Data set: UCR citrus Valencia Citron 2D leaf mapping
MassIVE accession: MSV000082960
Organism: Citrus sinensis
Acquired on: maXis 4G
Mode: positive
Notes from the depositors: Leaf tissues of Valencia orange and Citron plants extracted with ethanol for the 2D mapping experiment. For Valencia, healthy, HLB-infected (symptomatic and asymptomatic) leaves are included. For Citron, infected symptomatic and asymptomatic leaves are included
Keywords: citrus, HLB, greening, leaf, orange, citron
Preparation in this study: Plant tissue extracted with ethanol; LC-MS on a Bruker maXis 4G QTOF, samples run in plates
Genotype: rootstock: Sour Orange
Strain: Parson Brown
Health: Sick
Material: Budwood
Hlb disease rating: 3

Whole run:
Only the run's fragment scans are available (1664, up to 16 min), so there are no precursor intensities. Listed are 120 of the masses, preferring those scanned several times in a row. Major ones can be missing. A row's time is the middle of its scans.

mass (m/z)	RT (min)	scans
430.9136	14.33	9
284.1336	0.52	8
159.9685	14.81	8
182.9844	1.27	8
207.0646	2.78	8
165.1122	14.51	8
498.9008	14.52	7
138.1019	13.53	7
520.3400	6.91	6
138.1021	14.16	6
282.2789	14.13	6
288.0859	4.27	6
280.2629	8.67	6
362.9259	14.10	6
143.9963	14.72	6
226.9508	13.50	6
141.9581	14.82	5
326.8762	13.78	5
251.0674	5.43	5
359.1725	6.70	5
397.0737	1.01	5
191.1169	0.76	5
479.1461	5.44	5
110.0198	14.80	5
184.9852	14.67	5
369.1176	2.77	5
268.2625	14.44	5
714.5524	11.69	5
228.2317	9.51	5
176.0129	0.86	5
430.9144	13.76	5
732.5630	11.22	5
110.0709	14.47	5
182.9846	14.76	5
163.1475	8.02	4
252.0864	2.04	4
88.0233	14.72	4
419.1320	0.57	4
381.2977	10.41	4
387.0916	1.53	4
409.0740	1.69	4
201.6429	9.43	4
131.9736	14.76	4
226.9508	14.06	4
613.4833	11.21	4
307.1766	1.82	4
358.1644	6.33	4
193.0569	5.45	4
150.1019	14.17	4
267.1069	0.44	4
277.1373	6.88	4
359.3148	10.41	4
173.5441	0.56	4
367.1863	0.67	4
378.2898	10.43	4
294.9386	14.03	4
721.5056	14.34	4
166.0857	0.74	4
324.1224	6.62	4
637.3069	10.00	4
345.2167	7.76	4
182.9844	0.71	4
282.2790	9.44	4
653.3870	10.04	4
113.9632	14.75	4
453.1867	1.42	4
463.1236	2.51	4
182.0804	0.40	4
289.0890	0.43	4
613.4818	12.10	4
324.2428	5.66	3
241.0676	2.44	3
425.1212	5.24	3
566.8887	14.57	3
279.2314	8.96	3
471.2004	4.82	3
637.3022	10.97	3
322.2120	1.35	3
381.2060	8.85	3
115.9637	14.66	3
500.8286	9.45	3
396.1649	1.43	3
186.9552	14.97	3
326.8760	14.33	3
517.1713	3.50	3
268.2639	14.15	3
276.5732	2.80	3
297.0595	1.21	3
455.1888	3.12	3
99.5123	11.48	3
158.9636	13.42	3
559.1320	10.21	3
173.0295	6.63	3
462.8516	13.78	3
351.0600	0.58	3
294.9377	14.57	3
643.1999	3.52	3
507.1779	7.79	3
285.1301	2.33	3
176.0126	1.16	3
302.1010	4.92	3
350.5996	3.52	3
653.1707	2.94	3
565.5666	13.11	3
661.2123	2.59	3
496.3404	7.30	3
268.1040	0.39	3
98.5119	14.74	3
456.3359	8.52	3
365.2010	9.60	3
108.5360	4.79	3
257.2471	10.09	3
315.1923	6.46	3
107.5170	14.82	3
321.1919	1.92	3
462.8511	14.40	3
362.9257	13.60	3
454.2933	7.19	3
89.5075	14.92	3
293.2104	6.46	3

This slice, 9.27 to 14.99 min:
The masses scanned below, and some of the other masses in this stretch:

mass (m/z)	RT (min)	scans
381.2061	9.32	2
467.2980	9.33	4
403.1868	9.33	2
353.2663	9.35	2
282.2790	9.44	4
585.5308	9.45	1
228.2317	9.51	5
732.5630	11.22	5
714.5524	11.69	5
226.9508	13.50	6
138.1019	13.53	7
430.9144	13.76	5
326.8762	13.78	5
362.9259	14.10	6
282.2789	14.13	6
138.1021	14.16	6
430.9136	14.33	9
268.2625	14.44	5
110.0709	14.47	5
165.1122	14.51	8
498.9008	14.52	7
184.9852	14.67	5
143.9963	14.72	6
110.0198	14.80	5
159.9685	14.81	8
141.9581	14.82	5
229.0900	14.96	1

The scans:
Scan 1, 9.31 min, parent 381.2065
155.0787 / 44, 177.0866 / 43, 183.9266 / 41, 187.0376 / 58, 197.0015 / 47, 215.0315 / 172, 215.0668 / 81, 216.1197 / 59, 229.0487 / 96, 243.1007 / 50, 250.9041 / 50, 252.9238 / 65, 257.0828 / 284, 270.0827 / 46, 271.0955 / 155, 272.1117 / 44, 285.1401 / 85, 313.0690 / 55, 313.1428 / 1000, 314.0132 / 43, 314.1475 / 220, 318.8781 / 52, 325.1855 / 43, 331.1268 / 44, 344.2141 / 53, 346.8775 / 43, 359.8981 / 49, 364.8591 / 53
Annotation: Ion C24H29O4+, likely [M+H]+ of C24H28O4; structure open. A better scan would help confirm this. (p = 0.81).
Structure candidates for C24H28O4 [M+H]+, most likely first: 0.39 Ponfolin, C=CC(C)(C)Oc1c2c(c(C(C)(C)C=C)c3oc(=O)ccc13)OC(C)(C)C=C2; 0.05 Clausarin, C=CC(C)(C)c1cc2c(O)c3c(c(C(C)(C)C=C)c2oc1=O)OC(C)(C)C=C3; 0.56 not listed
Assigned peaks: 313.1428: C19H21O4+; 271.0955: C16H15O4+; 257.0828: C15H13O4+; 243.1007: C15H15O3+; 229.0487: C13H9O4+; 187.0376: C11H7O3+

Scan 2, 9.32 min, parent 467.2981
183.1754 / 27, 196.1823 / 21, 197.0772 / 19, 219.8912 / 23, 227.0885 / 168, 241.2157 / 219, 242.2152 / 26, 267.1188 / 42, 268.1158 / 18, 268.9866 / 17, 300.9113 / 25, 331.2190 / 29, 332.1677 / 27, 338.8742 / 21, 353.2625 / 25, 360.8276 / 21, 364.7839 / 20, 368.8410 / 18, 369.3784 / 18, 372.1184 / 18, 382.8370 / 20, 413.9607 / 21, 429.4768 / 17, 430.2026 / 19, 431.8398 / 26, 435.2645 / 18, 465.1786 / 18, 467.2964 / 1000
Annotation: Best ion formula, uncertain: C24H44NaO7+. Another ion of the same compound would help confirm this. (p = 0.81).
Assigned peaks: 467.2964: C24H44NaO7+ (precursor); 267.1188: C12H20NaO5+; 241.2157: C15H29O2+; 227.0885: C9H16NaO5+; 197.0772: C8H14NaO4+; 183.1754: C12H23O+

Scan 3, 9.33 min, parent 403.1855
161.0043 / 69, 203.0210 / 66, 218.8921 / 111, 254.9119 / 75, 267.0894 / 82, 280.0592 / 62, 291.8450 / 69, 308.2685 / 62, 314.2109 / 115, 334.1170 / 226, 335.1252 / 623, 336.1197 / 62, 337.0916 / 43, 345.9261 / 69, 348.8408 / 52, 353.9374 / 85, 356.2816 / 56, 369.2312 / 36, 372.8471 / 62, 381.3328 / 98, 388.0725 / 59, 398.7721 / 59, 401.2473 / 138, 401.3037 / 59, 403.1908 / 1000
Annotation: Appears at about the same time as scan 1, and together they fit one molecule, C24H28O4, as [M+H]+ there and [M+Na]+ here. That would make the ion C24H28NaO4+.

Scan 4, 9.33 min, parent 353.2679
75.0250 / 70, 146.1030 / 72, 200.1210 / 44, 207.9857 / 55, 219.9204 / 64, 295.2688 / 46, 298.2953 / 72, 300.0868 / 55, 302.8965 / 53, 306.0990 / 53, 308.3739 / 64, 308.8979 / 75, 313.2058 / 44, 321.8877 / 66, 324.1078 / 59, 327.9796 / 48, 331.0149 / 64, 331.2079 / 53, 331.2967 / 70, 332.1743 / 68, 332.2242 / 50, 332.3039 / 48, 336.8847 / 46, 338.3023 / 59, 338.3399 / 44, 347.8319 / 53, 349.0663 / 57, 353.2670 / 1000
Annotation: Best ion formula, uncertain: C19H38NaO4+. Another ion of the same compound would help confirm this.

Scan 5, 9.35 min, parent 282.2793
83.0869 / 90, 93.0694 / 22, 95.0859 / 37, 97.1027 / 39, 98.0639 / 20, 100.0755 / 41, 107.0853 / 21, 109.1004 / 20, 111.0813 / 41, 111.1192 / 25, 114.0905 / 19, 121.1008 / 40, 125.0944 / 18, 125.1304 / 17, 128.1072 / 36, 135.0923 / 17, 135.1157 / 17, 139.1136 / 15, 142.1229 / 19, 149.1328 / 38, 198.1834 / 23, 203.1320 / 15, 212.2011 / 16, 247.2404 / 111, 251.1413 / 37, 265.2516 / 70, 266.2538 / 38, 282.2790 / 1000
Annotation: Tentatively the lipid FA 18:1 amide (C18H35NO, [M+H]+). (p = 0.54).
Assigned peaks: 282.2790: C18H36NO+ (precursor); 265.2516: C18H33O+; 247.2404: C18H31+; 212.2011: C13H26NO+; 198.1834: C12H24NO+; 149.1328: C11H17+; 142.1229: C8H16NO+; 135.1157: C10H15+; 128.1072: C7H14NO+; 121.1008: C9H13+; 114.0905: C6H12NO+; 111.0813: C7H11O+; 109.1004: C8H13+; 107.0853: C8H11+; 100.0755: C5H10NO+; 95.0859: C7H11+; 93.0694: C7H9+; 83.0869: C6H11+

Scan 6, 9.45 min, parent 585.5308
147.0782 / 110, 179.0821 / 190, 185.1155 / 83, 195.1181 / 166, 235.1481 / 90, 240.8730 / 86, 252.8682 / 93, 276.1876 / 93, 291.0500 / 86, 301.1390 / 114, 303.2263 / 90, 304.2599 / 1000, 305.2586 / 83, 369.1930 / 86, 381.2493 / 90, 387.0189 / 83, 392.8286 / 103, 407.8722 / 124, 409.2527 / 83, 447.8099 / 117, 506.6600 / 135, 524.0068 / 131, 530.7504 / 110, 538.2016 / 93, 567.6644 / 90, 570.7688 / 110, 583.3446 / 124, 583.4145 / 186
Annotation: Elutes with scan 5, and the two masses fit one molecule, C18H35NO, as [M+H]+ there and [2M+Na]+ here. That would make the ion C36H70N2NaO2+.

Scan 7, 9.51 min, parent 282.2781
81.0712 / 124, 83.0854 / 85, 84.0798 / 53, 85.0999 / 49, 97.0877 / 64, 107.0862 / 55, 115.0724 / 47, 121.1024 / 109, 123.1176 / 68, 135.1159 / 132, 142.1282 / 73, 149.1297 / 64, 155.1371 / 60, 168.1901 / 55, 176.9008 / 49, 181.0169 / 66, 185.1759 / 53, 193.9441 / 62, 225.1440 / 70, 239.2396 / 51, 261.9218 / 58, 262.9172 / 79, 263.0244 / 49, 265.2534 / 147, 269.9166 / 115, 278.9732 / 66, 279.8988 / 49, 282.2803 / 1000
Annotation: Best ion formula, uncertain: C18H36NO+.

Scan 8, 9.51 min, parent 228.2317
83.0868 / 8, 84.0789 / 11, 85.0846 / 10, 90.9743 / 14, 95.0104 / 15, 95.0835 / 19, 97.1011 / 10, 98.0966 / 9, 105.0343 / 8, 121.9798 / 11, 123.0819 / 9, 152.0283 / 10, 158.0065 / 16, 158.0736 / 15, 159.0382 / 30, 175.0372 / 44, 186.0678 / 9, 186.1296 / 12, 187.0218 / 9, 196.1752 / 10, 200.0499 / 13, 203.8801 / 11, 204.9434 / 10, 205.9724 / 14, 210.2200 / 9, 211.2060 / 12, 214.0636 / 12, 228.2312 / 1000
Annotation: Best ion formula, uncertain: C14H30NO+. A better scan would help confirm this.

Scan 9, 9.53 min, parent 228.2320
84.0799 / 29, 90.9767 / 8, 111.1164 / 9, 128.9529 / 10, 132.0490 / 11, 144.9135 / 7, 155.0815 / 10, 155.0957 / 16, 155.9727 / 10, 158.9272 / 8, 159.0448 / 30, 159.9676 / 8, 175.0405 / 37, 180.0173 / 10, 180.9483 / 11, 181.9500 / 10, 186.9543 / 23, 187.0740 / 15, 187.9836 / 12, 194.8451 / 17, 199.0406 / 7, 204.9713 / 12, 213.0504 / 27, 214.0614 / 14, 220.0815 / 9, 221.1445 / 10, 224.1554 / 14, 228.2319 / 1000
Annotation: Best ion formula, uncertain: C14H30NO+. A better scan would help confirm this.

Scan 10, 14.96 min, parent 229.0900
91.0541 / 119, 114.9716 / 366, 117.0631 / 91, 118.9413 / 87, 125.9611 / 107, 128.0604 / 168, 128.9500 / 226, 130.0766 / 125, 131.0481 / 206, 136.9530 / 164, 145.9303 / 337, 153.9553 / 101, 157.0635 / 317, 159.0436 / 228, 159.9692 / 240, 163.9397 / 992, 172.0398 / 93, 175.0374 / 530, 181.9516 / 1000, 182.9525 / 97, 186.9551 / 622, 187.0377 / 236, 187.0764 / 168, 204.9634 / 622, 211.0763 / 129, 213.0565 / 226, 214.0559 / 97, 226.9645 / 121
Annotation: Fragments with one fitting formula: 91.0541 C7H7+.

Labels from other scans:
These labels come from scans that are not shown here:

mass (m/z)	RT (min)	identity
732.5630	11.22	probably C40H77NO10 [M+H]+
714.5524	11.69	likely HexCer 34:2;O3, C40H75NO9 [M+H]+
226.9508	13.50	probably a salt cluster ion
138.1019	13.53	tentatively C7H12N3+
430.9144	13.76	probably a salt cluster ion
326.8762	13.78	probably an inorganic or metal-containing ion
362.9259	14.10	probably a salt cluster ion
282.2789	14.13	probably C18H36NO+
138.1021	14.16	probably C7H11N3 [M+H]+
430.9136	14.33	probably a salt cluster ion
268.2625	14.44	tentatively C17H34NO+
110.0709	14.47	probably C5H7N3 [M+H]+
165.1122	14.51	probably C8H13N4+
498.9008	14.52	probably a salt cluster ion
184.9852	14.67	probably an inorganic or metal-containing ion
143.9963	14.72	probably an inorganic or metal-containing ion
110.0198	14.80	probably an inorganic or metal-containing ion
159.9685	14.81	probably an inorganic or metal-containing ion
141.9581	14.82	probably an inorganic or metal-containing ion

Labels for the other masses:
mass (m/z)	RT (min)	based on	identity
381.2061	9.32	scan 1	probably C24H28O4 [M+H]+
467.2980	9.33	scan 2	tentatively C24H44NaO7+
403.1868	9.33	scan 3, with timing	probably [M+Na]+ of the molecule that gives 381.2061 (C24H28O4)
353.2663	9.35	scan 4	tentatively C19H38NaO4+
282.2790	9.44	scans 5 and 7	tentatively FA 18:1 amide, C18H35NO [M+H]+, usually a lab contaminant
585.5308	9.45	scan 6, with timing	probably [2M+Na]+ of the molecule that gives 282.2790 (tentatively FA 18:1 amide), usually a lab contaminant
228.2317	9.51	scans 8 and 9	tentatively C14H30NO+
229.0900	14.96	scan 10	unknown

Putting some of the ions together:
- At 9.32 min, 2 masses probably come from one molecule, C24H28O4: 381.2061 [M+H]+ and 403.1868 [M+Na]+.
- At 9.44 min, 2 masses probably come from one molecule, tentatively FA 18:1 amide (C18H35NO), usually a lab contaminant: 282.2790 [M+H]+ and 585.5308 [2M+Na]+.